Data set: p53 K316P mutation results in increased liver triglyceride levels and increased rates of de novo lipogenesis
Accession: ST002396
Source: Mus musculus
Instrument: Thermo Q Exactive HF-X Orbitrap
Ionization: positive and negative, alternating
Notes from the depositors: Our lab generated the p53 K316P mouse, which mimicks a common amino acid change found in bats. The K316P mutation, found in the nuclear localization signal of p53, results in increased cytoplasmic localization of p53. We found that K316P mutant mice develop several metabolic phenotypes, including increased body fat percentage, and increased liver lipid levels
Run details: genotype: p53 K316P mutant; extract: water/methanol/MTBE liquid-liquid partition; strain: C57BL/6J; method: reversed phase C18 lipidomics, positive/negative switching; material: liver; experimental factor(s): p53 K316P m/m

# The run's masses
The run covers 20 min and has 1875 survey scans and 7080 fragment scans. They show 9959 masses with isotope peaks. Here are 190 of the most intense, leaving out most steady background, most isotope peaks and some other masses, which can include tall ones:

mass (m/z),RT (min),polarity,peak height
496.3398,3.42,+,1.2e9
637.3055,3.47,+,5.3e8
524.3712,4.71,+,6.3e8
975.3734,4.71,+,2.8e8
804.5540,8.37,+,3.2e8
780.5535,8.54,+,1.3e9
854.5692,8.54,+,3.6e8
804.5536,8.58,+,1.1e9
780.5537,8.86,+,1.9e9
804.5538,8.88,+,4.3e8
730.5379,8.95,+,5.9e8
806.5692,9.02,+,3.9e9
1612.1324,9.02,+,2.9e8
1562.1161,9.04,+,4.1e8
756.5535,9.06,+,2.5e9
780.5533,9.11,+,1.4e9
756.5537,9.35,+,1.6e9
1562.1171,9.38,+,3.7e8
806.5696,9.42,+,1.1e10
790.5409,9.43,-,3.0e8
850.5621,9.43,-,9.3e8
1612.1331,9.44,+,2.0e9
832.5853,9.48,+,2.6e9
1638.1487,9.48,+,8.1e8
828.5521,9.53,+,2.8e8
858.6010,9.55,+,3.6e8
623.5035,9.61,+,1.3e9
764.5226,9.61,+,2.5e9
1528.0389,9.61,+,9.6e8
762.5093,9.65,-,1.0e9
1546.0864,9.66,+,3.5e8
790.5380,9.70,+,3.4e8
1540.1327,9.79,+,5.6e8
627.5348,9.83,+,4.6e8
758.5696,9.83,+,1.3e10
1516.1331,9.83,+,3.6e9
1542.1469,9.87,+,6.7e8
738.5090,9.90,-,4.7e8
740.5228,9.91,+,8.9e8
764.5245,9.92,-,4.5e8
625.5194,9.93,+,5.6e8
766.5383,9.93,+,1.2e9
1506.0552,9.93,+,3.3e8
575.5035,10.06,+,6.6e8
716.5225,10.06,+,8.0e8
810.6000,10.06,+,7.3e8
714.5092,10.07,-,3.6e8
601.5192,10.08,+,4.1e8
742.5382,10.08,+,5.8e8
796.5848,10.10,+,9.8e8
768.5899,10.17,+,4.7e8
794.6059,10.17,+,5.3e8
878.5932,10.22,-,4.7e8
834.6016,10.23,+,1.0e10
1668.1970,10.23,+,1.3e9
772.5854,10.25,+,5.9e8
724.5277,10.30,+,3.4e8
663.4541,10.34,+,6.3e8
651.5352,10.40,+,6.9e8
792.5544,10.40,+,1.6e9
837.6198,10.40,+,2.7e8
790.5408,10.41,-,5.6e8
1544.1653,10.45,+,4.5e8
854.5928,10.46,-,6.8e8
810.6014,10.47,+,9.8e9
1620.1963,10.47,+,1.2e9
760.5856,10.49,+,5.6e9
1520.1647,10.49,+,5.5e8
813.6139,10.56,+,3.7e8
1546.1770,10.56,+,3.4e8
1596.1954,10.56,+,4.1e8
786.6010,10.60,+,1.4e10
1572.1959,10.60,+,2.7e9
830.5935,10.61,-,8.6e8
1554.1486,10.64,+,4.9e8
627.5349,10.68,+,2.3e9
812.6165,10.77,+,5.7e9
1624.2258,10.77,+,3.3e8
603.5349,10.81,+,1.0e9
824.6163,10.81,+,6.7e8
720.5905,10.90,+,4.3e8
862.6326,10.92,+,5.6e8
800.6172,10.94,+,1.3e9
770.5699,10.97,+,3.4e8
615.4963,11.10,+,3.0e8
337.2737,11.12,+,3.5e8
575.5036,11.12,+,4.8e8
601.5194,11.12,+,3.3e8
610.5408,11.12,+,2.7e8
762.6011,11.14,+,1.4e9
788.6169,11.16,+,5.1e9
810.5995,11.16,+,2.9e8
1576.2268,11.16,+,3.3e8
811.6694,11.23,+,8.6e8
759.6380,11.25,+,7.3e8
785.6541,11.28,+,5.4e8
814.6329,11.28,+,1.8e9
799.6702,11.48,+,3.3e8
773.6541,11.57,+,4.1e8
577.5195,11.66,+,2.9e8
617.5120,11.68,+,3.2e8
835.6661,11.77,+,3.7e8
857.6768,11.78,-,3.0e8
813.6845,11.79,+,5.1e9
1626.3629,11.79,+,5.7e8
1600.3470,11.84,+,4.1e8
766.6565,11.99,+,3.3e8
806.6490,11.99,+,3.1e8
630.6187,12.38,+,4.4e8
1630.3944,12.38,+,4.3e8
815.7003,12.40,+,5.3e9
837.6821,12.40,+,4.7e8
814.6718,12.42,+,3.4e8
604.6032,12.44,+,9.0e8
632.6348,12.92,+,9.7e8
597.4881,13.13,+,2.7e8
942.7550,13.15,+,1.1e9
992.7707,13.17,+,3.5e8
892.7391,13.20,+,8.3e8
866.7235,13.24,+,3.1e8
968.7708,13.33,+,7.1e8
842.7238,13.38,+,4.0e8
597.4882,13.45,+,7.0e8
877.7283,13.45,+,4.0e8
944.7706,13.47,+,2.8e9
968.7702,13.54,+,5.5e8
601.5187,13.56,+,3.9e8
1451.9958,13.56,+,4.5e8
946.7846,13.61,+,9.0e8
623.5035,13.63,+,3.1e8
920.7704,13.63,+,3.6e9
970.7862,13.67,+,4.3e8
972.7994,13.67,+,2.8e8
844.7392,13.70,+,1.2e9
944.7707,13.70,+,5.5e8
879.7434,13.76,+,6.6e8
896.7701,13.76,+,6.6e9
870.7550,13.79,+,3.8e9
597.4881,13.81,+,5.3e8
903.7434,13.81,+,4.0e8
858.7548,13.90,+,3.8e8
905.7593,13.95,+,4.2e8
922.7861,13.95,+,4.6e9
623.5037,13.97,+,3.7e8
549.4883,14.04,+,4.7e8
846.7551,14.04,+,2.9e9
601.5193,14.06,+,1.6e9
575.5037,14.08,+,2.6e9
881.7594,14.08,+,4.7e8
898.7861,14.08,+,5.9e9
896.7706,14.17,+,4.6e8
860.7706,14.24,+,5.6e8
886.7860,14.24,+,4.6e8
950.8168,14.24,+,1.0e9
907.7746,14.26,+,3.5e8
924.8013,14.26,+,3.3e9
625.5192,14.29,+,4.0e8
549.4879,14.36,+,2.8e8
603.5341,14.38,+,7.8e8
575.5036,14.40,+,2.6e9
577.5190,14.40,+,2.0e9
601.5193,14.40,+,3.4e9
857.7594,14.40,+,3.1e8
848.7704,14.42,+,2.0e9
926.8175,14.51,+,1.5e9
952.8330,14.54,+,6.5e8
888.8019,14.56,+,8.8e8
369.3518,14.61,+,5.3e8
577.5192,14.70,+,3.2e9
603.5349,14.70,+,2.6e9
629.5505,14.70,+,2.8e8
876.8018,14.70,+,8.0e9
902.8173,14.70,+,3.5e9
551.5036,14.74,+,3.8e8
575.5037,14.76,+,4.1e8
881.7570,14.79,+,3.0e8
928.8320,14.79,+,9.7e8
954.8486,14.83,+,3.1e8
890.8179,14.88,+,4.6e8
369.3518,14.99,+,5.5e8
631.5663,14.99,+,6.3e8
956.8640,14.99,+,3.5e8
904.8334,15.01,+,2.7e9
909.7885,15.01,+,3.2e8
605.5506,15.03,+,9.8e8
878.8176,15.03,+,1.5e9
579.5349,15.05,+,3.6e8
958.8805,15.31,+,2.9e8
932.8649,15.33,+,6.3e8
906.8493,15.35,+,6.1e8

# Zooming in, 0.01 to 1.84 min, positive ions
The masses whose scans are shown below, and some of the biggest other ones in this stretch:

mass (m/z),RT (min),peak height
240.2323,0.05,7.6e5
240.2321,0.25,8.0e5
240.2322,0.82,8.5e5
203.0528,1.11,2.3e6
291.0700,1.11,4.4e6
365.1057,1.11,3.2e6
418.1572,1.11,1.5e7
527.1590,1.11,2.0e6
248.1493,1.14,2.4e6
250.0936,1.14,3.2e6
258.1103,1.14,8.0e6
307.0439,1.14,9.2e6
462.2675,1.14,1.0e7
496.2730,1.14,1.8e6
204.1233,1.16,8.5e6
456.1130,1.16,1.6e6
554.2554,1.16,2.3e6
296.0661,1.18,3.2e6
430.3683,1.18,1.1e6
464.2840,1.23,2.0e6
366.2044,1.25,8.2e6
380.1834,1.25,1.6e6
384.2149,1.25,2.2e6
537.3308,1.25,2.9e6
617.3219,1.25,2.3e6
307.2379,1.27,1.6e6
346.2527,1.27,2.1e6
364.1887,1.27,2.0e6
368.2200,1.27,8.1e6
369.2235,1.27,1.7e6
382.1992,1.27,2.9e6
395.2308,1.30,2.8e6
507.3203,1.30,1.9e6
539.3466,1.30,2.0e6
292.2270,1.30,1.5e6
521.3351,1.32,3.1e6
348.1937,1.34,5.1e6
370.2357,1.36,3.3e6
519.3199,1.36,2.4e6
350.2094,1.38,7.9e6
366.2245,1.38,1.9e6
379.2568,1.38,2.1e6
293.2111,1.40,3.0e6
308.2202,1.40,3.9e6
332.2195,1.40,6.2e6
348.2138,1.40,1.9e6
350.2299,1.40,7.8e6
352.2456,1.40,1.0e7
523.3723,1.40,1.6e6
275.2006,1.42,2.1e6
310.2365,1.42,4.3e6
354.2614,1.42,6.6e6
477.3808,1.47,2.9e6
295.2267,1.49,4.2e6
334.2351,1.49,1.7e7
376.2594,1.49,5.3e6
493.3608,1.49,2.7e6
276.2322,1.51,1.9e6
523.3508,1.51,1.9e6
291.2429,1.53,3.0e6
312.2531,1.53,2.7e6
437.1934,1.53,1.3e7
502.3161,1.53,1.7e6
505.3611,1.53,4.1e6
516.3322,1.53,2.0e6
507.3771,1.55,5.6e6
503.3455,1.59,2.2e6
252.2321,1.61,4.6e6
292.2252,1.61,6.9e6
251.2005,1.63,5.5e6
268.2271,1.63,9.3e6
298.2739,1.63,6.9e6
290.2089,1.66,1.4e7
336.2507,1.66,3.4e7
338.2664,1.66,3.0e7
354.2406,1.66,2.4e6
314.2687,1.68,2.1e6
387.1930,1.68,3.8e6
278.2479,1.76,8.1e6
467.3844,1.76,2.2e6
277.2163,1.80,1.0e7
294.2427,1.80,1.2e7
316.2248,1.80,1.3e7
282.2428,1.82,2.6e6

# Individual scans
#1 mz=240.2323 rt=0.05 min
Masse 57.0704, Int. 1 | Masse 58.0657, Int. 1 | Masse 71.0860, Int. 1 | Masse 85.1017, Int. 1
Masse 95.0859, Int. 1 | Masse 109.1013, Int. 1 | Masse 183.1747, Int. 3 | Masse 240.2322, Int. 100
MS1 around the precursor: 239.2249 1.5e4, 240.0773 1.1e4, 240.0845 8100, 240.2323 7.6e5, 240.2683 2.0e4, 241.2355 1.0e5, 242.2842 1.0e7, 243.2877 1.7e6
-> Ion formula C15H30NO+; adduct and structure open. Estimated probability 1.00.
Peak formulas, by exact mass:
57.0704: C4H9+
58.0657: C3H8N+
71.0860: C5H11+
85.1017: C6H13+
95.0859: C7H11+
109.1013: C8H13+
183.1747: C12H23O+
240.2322: C15H30NO+ (precursor)

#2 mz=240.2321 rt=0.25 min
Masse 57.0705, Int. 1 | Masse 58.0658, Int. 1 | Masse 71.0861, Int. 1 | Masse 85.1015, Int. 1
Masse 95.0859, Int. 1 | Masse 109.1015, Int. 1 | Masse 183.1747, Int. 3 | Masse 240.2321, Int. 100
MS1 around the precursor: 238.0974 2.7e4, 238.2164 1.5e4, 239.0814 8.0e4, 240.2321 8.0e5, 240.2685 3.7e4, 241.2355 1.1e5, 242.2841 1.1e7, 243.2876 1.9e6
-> Ion formula C15H30NO+; adduct and structure open. Estimated probability 1.00.
Peak formulas, by exact mass:
57.0705: C4H9+
58.0658: C3H8N+
71.0861: C5H11+
85.1015: C6H13+
95.0859: C7H11+
109.1015: C8H13+
183.1747: C12H23O+
240.2321: C15H30NO+ (precursor)

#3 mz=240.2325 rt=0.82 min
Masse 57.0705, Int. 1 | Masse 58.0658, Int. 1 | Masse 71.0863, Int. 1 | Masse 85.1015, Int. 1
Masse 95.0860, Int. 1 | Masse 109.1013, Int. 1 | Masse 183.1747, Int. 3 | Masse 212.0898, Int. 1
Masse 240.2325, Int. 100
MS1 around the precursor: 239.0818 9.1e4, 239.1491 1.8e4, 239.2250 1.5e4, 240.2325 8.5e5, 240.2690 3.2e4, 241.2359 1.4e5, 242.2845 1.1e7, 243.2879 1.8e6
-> Ion formula C15H30NO+; adduct and structure open. Estimated probability 1.00.
Peak formulas, by exact mass:
57.0705: C4H9+
58.0658: C3H8N+
71.0863: C5H11+
85.1015: C6H13+
95.0860: C7H11+
109.1013: C8H13+
183.1747: C12H23O+
240.2325: C15H30NO+ (precursor)

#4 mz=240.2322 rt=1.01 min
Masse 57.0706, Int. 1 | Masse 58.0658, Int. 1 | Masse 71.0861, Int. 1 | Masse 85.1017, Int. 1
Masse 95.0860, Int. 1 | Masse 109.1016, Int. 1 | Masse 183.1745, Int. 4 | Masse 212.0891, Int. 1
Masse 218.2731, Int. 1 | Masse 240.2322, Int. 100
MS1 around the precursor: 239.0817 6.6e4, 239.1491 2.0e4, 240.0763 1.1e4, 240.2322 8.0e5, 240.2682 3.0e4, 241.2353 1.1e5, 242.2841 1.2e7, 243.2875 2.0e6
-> Ion formula C15H30NO+; adduct and structure open. Estimated probability 1.00.
Peak formulas, by exact mass:
57.0706: C4H9+
58.0658: C3H8N+
71.0861: C5H11+
85.1017: C6H13+
95.0860: C7H11+
109.1016: C8H13+
183.1745: C12H23O+
240.2322: C15H30NO+ (precursor)

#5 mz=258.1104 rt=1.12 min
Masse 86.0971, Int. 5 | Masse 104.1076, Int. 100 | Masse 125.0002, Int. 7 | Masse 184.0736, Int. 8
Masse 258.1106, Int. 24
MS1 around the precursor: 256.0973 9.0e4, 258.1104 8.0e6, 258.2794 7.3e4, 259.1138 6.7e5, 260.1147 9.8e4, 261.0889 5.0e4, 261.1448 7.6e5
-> [M+H]+, C8H20NO6P, C[N+](C)(C)CCOP(=O)([O-])OCC(O)CO, Glycero-3-phosphocholine [level 2]. (Lipids and lipid-like molecules / Glycerophospholipids).
Peak formulas, by exact mass:
86.0971: C5H12N+
104.1076: C5H14NO+
125.0002: C2H6O4P+
184.0736: C5H15NO4P+
258.1106: C8H21NO6P+ (precursor)

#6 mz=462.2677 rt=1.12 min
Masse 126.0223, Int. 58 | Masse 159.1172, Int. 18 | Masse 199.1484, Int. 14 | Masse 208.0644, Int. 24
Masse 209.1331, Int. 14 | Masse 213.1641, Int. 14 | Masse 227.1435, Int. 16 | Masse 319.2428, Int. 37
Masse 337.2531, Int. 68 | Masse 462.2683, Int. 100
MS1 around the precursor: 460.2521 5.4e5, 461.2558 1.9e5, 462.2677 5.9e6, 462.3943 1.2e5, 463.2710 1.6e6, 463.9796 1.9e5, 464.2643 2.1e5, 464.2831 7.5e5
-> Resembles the [M+H-2H2O]+ spectrum of Taurodeoxycholic acid (CC(CCC(=O)NCCS(=O)(=O)O)C1CCC2C3CCC4CC(O)CCC4(C)C3CC(O)C12C, m/z 464.2829); the precursor differs by -H2. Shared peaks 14, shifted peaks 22. Ion formula C26H40NO4S+. Treat the relationship as a lead only.
Peak formulas, by exact mass:
126.0223: C2H8NO3S+
159.1172: C12H15+
199.1484: C15H19+
208.0644: C7H14NO4S+
209.1331: C16H17+
213.1641: C16H21+
227.1435: C16H19O+
319.2428: C24H31+
337.2531: C24H33O+
462.2683: C26H40NO4S+ (precursor)

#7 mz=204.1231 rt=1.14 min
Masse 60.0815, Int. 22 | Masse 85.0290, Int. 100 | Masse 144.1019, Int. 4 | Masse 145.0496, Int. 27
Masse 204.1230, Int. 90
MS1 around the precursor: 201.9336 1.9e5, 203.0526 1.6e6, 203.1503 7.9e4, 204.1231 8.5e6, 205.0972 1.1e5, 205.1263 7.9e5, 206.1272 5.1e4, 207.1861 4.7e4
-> Ion formula C9H18NO4+; adduct and structure open. Estimated probability 1.00. Class: Carboxylic acids and derivatives.
Peak formulas, by exact mass:
60.0815: C3H10N+
85.0290: C4H5O2+
145.0496: C6H9O4+
204.1230: C9H18NO4+ (precursor)

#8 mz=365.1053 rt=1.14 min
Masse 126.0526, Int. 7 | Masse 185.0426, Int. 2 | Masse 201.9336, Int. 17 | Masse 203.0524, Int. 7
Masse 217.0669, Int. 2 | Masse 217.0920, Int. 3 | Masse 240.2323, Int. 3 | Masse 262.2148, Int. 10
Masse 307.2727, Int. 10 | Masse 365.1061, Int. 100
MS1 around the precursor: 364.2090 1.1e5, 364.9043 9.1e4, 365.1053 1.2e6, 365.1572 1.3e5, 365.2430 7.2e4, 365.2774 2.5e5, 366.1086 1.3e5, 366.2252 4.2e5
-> Best ion formula, uncertain: C12H22NaO11+.

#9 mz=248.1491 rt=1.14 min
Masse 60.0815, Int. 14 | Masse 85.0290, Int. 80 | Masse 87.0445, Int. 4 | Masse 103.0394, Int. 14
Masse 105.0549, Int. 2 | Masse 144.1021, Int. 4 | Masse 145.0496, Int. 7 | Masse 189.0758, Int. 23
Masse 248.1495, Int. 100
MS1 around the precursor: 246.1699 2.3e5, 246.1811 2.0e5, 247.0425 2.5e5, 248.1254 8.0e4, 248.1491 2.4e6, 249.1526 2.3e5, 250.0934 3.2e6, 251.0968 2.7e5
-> [M+H]+ of CAR 4:0;O, C11H21NO5; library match, given at the level the spectrum supports. Only the carbons, unsaturation and extra oxygens of the chain are known. Compound class: acylcarnitine.
Peak formulas, by exact mass:
60.0815: C3H10N+
85.0290: C4H5O2+
103.0394: C4H7O3+
144.1021: C7H14NO2+
189.0758: C8H13O5+
248.1495: C11H22NO5+ (precursor)

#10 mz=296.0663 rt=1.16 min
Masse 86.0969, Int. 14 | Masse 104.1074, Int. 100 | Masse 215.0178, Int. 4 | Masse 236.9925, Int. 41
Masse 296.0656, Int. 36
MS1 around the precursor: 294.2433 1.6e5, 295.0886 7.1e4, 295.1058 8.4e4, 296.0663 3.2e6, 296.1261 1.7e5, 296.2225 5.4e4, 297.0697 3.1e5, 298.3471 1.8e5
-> Likely Glycero-3-phosphocholine, C[N+](C)(C)CCOP(=O)([O-])OCC(O)CO (C8H20NO6P, [M+K]+). Estimated probability 0.87. Class: Glycerophospholipids.
Peak formulas, by exact mass:
86.0969: C5H12N+
104.1074: C5H14NO+ choline
236.9925: C5H11KO6P+ from *CCOP(=O)([O-])OCC(O)CO
296.0656: C8H20KNO6P+ (precursor)
Ranked candidates for C8H20NO6P [M+K]+:
Glycero-3-phosphocholine, C[N+](C)(C)CCOP(=O)([O-])OCC(O)CO (87%)
other (13%)

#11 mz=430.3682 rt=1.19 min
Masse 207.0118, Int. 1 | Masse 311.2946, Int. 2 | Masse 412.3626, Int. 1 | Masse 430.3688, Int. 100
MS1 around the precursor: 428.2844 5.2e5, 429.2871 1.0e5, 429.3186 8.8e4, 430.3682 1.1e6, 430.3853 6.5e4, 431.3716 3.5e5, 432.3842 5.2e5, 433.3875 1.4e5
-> Ion formula C28H48NO2+; adduct and structure open. Estimated probability 0.94.
Peak formulas, by exact mass:
311.2946: C20H39O2+
430.3688: C28H48NO2+ (precursor)

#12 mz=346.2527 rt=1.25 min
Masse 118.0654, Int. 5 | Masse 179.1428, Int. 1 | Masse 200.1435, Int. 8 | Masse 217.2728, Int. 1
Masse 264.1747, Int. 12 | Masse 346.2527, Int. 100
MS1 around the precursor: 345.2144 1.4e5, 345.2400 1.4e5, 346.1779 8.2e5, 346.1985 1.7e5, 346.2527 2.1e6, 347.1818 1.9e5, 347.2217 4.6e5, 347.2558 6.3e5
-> Ranked ion formulas (unconfirmed): C25H32N+, score 0.80. Assuming C25H32N+: fragment formulas: 264.1747 C19H22N+, 200.1435 C14H18N+, 118.0654 C8H8N+.

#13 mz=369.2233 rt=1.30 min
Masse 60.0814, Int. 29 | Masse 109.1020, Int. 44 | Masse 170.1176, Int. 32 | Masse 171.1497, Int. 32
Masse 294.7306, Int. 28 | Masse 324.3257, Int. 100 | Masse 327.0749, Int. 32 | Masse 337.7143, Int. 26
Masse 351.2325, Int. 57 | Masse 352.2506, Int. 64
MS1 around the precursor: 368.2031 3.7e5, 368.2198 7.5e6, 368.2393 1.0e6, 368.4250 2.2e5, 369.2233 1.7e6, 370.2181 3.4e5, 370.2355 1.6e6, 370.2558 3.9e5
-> Low-mass fragments fit 109.1020 C8H13+, 60.0814 C3H10N+.

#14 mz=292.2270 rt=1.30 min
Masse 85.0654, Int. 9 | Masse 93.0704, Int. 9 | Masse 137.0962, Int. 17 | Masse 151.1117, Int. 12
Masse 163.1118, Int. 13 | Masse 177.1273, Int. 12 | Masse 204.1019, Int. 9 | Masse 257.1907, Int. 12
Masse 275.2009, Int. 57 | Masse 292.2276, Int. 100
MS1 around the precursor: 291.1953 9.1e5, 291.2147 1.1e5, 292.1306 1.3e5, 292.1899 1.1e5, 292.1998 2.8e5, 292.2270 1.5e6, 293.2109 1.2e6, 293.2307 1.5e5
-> Best ion formula, uncertain: C18H30NO2+. Estimated probability 0.76.
Peak formulas, by exact mass:
85.0654: C5H9O+
93.0704: C7H9+
137.0962: C9H13O+
151.1117: C10H15O+
163.1118: C11H15O+
177.1273: C12H17O+
257.1907: C18H25O+
275.2009: C18H27O2+
292.2276: C18H30NO2+ (precursor)

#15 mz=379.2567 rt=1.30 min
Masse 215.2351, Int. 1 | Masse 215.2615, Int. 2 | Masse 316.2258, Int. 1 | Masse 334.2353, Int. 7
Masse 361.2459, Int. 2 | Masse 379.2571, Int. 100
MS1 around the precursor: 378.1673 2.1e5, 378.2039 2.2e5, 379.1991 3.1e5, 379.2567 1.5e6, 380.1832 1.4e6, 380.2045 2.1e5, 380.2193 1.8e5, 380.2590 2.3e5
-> Precursor loses H2O to 361.2459, CH3NO to 334.2353.

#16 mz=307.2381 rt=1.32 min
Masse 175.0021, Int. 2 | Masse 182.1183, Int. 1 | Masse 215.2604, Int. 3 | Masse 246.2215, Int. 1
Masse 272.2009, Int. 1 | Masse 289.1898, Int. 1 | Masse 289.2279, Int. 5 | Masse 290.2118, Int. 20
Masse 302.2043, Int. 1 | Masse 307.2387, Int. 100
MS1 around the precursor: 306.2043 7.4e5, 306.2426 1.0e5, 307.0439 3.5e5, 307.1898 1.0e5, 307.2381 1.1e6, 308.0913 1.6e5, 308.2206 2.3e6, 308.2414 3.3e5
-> Likely formula C18H30N2O2 ([M+H]+, ion C18H31N2O2+). Estimated probability 0.70.
Peak formulas, by exact mass:
246.2215: C17H28N+
272.2009: C18H26NO+
289.2279: C18H29N2O+
290.2118: C18H28NO2+
307.2387: C18H31N2O2+ (precursor)

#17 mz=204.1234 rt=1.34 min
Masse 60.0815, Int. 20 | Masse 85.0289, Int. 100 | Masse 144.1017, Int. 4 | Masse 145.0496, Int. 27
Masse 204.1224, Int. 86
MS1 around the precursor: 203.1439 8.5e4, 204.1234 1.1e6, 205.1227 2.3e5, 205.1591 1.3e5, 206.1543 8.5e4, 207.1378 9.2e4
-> Ion formula C9H18NO4+; adduct and structure open. Estimated probability 1.00. Class: Carboxylic acids and derivatives.
Peak formulas, by exact mass:
60.0815: C3H10N+
85.0289: C4H5O2+
144.1017: C7H14NO2+
145.0496: C6H9O4+
204.1224: C9H18NO4+ (precursor)

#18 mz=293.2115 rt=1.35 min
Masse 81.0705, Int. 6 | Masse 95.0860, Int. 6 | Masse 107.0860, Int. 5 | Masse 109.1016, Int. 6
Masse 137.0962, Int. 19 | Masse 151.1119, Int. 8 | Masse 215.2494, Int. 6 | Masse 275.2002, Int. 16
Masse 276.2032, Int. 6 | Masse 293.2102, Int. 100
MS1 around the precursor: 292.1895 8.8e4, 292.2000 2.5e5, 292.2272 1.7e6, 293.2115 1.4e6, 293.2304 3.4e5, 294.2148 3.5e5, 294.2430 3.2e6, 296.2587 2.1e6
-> Low-mass fragments fit 109.1016 C8H13+, 107.0860 C8H11+, 95.0860 C7H11+, 81.0705 C6H9+.

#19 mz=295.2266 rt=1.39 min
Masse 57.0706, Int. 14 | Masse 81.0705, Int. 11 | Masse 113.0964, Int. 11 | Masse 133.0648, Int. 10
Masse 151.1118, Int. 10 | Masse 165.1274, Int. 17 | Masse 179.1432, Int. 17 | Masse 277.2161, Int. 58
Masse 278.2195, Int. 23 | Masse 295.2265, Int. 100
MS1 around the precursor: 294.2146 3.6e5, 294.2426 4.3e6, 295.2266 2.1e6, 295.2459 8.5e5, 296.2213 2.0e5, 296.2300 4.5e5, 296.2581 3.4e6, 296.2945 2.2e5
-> Likely formula C18H30O3 ([M+H]+, ion C18H31O3+). Estimated probability 0.86.
Peak formulas, by exact mass:
57.0706: C4H9+
81.0705: C6H9+
113.0964: C7H13O+
133.0648: C9H9O+
151.1118: C10H15O+
165.1274: C11H17O+
179.1432: C12H19O+
277.2161: C18H29O2+
295.2265: C18H31O3+ (precursor)

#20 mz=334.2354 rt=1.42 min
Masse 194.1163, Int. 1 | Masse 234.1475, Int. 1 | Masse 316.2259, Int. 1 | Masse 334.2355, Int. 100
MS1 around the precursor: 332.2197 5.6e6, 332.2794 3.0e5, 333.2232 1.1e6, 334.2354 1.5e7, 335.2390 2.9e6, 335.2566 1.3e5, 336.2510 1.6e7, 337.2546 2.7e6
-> Ion formula C18H33NNaO3+; adduct and structure open. Estimated probability 0.97.
Peak formulas, by exact mass:
194.1163: C9H17NNaO2+
234.1475: C12H21NNaO2+
316.2259: C18H31NNaO2+
334.2355: C18H33NNaO3+ (precursor)

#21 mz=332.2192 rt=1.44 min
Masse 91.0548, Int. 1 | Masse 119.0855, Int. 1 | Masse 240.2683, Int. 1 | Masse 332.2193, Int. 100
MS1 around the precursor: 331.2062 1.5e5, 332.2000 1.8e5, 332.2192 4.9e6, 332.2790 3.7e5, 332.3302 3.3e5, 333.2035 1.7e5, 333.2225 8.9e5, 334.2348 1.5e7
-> Ion formula C18H31NNaO3+; adduct and structure open. Another ion of the same compound would help confirm this. Estimated probability 0.98.
Peak formulas, by exact mass:
91.0548: C7H7+
119.0855: C9H11+
332.2193: C18H31NNaO3+ (precursor)

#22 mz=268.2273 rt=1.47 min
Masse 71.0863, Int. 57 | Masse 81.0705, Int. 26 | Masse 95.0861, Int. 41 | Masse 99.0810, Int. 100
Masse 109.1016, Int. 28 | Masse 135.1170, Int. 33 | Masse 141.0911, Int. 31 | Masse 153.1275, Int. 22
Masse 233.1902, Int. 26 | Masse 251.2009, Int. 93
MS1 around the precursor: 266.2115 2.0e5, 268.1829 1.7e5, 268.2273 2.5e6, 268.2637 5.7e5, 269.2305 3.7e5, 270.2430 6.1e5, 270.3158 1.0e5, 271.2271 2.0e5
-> Ion formula C16H30NO2+; adduct and structure open. Estimated probability 0.99.
Peak formulas, by exact mass:
71.0863: C5H11+
81.0705: C6H9+
95.0861: C7H11+
99.0810: C6H11O+
109.1016: C8H13+
135.1170: C10H15+
141.0911: C8H13O2+
153.1275: C10H17O+
233.1902: C16H25O+
251.2009: C16H27O2+

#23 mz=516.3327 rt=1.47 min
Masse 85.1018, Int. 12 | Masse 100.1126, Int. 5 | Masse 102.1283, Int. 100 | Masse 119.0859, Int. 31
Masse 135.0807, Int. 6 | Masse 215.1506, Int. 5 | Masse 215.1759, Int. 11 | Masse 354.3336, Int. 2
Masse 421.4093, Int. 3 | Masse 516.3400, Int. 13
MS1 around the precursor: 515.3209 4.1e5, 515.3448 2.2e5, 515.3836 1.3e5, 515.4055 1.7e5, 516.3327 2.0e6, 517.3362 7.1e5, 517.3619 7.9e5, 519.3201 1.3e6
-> Low-mass fragments fit 119.0859 C9H11+, 102.1283 C6H16N+, 85.1018 C6H13+.

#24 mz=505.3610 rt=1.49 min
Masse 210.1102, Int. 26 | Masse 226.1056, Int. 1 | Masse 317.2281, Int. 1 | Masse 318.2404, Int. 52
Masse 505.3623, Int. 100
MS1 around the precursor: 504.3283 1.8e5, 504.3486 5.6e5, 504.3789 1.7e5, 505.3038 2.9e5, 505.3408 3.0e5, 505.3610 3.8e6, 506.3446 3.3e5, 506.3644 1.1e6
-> Ion formula C27H50N2NaO5+; adduct and structure open. Estimated probability 0.93.
Peak formulas, by exact mass:
210.1102: C9H17NNaO3+
318.2404: C18H33NNaO2+
505.3623: C27H50N2NaO5+ (precursor)

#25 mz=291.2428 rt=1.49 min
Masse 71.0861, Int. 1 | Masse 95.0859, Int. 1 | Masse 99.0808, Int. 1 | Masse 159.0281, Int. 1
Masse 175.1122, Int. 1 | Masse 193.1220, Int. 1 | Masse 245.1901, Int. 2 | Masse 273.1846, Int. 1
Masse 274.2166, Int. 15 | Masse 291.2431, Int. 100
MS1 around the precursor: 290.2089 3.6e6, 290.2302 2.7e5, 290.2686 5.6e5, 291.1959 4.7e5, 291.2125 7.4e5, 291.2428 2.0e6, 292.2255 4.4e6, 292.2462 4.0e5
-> Ion C18H31N2O+; neutral C18H30N2O, RDBE 5; structure open.
Peak formulas, by exact mass:
71.0861: C5H11+
95.0859: C7H11+
99.0808: C6H11O+
175.1122: C12H15O+
245.1901: C17H25O+
274.2166: C18H28NO+
291.2431: C18H31N2O+ (precursor)

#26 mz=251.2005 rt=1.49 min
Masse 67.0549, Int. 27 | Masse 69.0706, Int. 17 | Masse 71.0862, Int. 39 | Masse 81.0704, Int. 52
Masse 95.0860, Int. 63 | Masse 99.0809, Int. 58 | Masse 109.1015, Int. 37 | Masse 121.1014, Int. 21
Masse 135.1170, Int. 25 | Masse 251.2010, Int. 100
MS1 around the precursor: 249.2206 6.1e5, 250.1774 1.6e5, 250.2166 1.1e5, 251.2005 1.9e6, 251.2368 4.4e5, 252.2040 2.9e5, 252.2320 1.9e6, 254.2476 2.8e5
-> Appears at about the same time as scan 22, and the two masses fit one molecule, C16H29NO2, as [M+H]+ there and [M+H-NH3]+ here. That would make the ion C16H27O2+.
Peak formulas, by exact mass:
67.0549: C5H7+
69.0706: C5H9+
71.0862: C5H11+
81.0704: C6H9+
95.0860: C7H11+
99.0809: C6H11O+
109.1015: C8H13+
121.1014: C9H13+
135.1170: C10H15+
251.2010: C16H27O2+ (precursor)

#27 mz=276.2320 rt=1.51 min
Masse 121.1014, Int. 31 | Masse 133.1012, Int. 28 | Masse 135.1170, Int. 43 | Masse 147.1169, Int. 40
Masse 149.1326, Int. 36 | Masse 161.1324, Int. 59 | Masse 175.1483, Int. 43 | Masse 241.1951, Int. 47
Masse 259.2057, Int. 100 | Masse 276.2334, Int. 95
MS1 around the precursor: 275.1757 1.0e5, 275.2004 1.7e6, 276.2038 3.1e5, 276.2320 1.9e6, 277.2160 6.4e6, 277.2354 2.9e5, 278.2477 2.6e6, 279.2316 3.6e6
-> Ion formula C18H30NO+; adduct and structure open. Estimated probability 0.98.
Peak formulas, by exact mass:
121.1014: C9H13+
133.1012: C10H13+
135.1170: C10H15+
147.1169: C11H15+
149.1326: C11H17+
161.1324: C12H17+
175.1483: C13H19+
241.1951: C18H25+
259.2057: C18H27O+
276.2334: C18H30NO+ (precursor)

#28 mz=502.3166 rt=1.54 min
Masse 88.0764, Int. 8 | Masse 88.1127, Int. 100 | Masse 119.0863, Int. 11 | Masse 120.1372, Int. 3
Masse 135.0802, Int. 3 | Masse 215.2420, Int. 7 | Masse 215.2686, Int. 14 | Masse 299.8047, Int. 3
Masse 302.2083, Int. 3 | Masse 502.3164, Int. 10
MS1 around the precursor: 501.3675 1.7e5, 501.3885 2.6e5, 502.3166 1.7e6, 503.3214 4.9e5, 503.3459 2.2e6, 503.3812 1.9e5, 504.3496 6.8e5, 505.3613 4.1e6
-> Best ion formula, uncertain: C29H44NO6+. The call may need more than this one scan. Estimated probability 0.69.
Peak formulas, by exact mass:
119.0863: C9H11+
502.3164: C29H44NO6+ (precursor)

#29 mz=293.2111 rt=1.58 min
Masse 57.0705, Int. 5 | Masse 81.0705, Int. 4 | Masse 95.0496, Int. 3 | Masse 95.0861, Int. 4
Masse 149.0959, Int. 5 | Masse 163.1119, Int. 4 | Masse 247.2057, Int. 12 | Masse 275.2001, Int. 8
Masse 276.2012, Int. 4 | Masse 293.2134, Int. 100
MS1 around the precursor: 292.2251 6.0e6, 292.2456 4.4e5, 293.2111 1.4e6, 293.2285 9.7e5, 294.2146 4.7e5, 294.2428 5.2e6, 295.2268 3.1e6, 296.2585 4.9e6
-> Ion formula C18H29O3+; adduct and structure open. Estimated probability 1.00.
Peak formulas, by exact mass:
57.0705: C4H9+
81.0705: C6H9+
95.0496: C6H7O+
95.0861: C7H11+
149.0959: C10H13O+
163.1119: C11H15O+
247.2057: C17H27O+
293.2134: C18H29O3+ (precursor)

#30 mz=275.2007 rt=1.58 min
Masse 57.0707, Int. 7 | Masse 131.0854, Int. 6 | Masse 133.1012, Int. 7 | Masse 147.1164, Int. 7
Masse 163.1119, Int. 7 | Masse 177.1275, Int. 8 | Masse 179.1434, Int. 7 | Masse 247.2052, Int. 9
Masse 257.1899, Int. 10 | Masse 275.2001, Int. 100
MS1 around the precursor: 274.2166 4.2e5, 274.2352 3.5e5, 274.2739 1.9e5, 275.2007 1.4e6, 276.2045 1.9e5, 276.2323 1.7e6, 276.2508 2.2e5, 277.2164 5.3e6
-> Elutes with scan 29, and the two masses fit one molecule, C18H28O3, as [M+H]+ there and [M+H-H2O]+ here. That would make the ion C18H27O2+.
Peak formulas, by exact mass:
57.0707: C4H9+
131.0854: C10H11+
133.1012: C10H13+
163.1119: C11H15O+
177.1275: C12H17O+
179.1434: C12H19O+
257.1899: C18H25O+
275.2001: C18H27O2+ (precursor)

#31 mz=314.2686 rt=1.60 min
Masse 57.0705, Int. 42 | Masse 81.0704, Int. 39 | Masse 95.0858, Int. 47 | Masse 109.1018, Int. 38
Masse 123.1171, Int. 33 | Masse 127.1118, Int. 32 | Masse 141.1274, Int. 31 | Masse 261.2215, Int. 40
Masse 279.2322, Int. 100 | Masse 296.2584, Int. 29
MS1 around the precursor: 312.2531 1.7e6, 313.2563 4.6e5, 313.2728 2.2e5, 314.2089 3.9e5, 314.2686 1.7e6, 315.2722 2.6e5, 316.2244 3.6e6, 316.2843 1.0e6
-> Ion formula C18H36NO3+; adduct and structure open. Estimated probability 1.00.
Peak formulas, by exact mass:
57.0705: C4H9+
81.0704: C6H9+
95.0858: C7H11+
109.1018: C8H13+
123.1171: C9H15+
127.1118: C8H15O+
141.1274: C9H17O+
261.2215: C18H29O+
279.2322: C18H31O2+
296.2584: C18H34NO2+

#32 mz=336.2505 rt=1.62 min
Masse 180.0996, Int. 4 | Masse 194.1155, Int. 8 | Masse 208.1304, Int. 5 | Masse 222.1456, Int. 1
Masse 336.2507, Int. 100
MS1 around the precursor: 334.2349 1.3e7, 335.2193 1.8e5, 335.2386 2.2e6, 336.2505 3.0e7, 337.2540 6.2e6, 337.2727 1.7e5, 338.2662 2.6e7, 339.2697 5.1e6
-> Appears at about the same time as scan 31, and together they fit one molecule, C18H35NO3, as [M+H]+ there and [M+Na]+ here. The ion is then C18H35NNaO3+.
Peak formulas, by exact mass:
180.0996: C8H15NNaO2+
194.1155: C9H17NNaO2+
336.2507: C18H35NNaO3+ (precursor)

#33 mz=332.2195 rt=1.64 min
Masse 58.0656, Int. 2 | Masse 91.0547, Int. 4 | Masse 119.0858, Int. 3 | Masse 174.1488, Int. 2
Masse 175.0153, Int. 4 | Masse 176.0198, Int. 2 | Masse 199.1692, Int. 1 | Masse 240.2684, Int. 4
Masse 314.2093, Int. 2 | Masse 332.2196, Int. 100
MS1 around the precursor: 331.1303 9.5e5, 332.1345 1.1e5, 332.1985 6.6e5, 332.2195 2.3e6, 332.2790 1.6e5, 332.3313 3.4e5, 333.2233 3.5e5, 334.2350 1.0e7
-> Ion formula C18H31NNaO3+; adduct and structure open. Another ion of the same compound would help confirm this. Estimated probability 0.94.
Peak formulas, by exact mass:
58.0656: C3H8N+
91.0547: C7H7+
119.0858: C9H11+
174.1488: C9H20NO2+
199.1692: C12H23O2+
314.2093: C18H29NNaO2+
332.2196: C18H31NNaO3+ (precursor)

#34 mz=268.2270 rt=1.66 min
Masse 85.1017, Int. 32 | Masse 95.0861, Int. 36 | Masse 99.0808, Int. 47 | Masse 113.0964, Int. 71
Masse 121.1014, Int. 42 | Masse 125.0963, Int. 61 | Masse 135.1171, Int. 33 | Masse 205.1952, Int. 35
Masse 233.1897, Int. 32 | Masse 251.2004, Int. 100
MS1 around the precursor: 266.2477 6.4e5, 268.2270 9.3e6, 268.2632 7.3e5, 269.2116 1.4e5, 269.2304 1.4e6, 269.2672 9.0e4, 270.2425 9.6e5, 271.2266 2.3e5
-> Ion formula C16H30NO2+; adduct and structure open. Estimated probability 0.99.
Peak formulas, by exact mass:
85.1017: C6H13+
95.0861: C7H11+
99.0808: C6H11O+
113.0964: C7H13O+
121.1014: C9H13+
125.0963: C8H13O+
135.1171: C10H15+
205.1952: C15H25+
251.2004: C16H27O2+

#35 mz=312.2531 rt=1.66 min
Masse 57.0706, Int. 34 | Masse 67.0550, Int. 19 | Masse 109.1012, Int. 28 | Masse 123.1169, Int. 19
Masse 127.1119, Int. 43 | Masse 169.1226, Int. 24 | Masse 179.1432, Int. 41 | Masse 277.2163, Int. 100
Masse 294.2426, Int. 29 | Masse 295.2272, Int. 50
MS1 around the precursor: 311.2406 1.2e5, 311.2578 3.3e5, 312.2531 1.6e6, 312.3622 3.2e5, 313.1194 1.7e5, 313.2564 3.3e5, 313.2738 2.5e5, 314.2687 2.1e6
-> This mass peaks at the same time as that of scan 19, and together they fit one molecule, C18H30O3, as [M+H]+ there and [M+NH4]+ here. That would make the ion C18H34NO3+.
Peak formulas, by exact mass:
57.0706: C4H9+
67.0550: C5H7+
109.1012: C8H13+
123.1169: C9H15+
127.1119: C8H15O+
169.1226: C10H17O2+
179.1432: C12H19O+
277.2163: C18H29O2+
294.2426: C18H32NO2+
295.2272: C18H31O3+

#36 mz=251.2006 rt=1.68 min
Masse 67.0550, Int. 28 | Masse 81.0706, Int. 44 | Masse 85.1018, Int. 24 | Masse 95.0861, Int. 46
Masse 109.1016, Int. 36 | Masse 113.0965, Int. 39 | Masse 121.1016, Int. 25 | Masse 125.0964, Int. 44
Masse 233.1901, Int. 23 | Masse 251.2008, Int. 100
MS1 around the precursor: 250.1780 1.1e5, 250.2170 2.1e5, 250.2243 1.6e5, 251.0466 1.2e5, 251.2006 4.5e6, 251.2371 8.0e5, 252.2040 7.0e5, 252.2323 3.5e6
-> This mass peaks at the same time as that of scan 22, and together they fit one molecule, C16H29NO2, as [M+H]+ there and [M+H-NH3]+ here. That would make the ion C16H27O2+.
Peak formulas, by exact mass:
67.0550: C5H7+
81.0706: C6H9+
85.1018: C6H13+
95.0861: C7H11+
109.1016: C8H13+
113.0965: C7H13O+
121.1016: C9H13+
125.0964: C8H13O+
233.1901: C16H25O+
251.2008: C16H27O2+ (precursor)

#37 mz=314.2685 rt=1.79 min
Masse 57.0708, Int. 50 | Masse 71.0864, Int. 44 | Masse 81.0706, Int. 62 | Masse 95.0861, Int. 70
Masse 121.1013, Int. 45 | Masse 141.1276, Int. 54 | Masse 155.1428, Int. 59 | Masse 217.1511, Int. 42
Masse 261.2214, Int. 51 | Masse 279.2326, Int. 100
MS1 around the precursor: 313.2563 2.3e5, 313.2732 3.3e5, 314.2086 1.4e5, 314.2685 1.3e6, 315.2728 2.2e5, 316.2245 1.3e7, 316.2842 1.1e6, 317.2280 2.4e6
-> Ion formula C18H36NO3+; adduct and structure open. Estimated probability 1.00.
Peak formulas, by exact mass:
57.0708: C4H9+
71.0864: C5H11+
81.0706: C6H9+
95.0861: C7H11+
121.1013: C9H13+
141.1276: C9H17O+
155.1428: C10H19O+
261.2214: C18H29O+
279.2326: C18H31O2+

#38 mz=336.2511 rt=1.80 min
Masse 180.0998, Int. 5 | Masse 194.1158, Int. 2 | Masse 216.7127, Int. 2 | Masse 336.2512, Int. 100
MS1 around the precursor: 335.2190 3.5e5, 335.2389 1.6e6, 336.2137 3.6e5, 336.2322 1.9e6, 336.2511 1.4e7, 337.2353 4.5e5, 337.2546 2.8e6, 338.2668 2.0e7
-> This mass peaks at the same time as that of scan 31, and together they fit one molecule, C18H35NO3, as [M+H]+ there and [M+Na]+ here. So this ion is probably C18H35NNaO3+.
Peak formulas, by exact mass:
180.0998: C8H15NNaO2+
194.1158: C9H17NNaO2+
336.2512: C18H35NNaO3+ (precursor)

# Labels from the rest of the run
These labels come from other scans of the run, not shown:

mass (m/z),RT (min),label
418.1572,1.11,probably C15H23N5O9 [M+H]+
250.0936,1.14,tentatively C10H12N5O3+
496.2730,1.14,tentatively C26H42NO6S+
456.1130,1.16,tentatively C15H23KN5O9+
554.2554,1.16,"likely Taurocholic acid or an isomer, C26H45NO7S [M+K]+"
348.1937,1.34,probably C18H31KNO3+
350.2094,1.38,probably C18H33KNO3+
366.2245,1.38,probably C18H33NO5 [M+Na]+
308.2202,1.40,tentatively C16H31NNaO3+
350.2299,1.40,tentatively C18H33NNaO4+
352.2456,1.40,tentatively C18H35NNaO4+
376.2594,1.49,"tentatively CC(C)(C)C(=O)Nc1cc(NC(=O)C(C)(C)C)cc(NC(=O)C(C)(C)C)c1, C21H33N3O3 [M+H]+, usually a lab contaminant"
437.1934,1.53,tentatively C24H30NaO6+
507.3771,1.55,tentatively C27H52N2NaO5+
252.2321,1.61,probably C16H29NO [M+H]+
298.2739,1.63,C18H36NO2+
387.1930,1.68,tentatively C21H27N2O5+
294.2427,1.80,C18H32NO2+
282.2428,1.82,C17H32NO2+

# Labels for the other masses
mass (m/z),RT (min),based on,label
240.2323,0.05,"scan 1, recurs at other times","C15H30NO+ (perhaps background, or a peak's tail)"
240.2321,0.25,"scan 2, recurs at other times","C15H30NO+ (perhaps background, or a peak's tail)"
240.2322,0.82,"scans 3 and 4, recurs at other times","C15H30NO+ (perhaps background, or a peak's tail)"
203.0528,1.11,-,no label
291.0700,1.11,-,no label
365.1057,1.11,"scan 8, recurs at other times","tentatively C12H22NaO11+ (perhaps background, or a peak's tail)"
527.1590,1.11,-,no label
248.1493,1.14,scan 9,"putatively CAR 4:0;O, C11H21NO5 [M+H]+"
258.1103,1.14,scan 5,"putatively Glycero-3-phosphocholine, C8H20NO6P [M+H]+"
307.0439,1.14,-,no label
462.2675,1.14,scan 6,C26H40NO4S+
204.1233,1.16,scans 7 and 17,C9H18NO4+
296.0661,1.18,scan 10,"likely Glycero-3-phosphocholine, C8H20NO6P [M+K]+"
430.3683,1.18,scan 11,C28H48NO2+
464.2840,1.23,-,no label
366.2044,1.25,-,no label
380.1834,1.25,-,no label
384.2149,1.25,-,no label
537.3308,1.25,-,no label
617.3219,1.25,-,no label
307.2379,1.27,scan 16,probably C18H30N2O2 [M+H]+
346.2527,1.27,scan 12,no label
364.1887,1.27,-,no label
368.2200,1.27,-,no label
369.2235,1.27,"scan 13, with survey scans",probably an isotope peak of 368.2200
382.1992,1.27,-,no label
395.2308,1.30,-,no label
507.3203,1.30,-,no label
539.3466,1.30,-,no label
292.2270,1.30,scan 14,tentatively C18H30NO2+
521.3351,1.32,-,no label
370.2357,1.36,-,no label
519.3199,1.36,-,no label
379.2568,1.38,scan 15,no label
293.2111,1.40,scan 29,"C18H29O3+, which with 310.2365 and 275.2006 fits [M+H]+ of C18H28O3"
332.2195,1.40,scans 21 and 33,probably C18H31NNaO3+
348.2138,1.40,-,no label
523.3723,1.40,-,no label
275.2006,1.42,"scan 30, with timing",probably [M+H-H2O]+ of the molecule that gives 293.2111 (C18H28O3)
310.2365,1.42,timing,probably [M+NH4]+ of the molecule that gives 293.2111 (C18H28O3)
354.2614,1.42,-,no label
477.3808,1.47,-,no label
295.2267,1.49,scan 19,probably C18H30O3 [M+H]+
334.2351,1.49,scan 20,C18H33NNaO3+
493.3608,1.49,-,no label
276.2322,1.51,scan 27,C18H30NO+
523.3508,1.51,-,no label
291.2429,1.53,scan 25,C18H31N2O+
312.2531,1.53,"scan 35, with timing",probably [M+NH4]+ of the molecule that gives 295.2267 (C18H30O3)
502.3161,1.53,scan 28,tentatively C29H44NO6+
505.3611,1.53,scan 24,C27H50N2NaO5+
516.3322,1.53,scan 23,no label
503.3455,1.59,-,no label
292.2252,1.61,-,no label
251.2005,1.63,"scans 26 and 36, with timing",probably [M+H-NH3]+ of the molecule that gives 268.2271 (C16H29NO2)
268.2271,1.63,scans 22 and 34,"C16H30NO2+, which with 290.2089 and 251.2005 fits [M+H]+ of C16H29NO2"
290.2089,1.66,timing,probably [M+Na]+ of the molecule that gives 268.2271 (C16H29NO2)
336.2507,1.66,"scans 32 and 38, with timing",probably [M+Na]+ of the molecule that gives 314.2687 (C18H35NO3)
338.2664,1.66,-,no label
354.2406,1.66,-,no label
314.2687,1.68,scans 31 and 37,"C18H36NO3+, which with 336.2507 and 278.2479 fits [M+H]+ of C18H35NO3"
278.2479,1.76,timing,probably [M+H-2H2O]+ of the molecule that gives 314.2687 (C18H35NO3)
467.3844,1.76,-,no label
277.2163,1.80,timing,probably [M+H-NH3]+ of the molecule that gives 294.2427 (C18H31NO2)
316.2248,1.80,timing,probably [M+Na]+ of the molecule that gives 294.2427 (C18H31NO2)

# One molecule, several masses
- At 1.40 min, 3 masses probably come from one molecule, C18H28O3: 293.2111 [M+H]+, 310.2365 [M+NH4]+ and 275.2006 [M+H-H2O]+.
- At 1.49 min, 2 masses probably come from one molecule, C18H30O3: 295.2267 [M+H]+ and 312.2531 [M+NH4]+.
- At 1.63 min, 3 masses probably come from one molecule, C16H29NO2: 268.2271 [M+H]+, 290.2089 [M+Na]+ and 251.2005 [M+H-NH3]+.
- At 1.68 min, 3 masses probably come from one molecule, C18H35NO3: 314.2687 [M+H]+, 336.2507 [M+Na]+ and 278.2479 [M+H-2H2O]+.
- At 1.80 min, 3 masses probably come from one molecule, C18H31NO2: 294.2427 [M+H]+, 316.2248 [M+Na]+ and 277.2163 [M+H-NH3]+.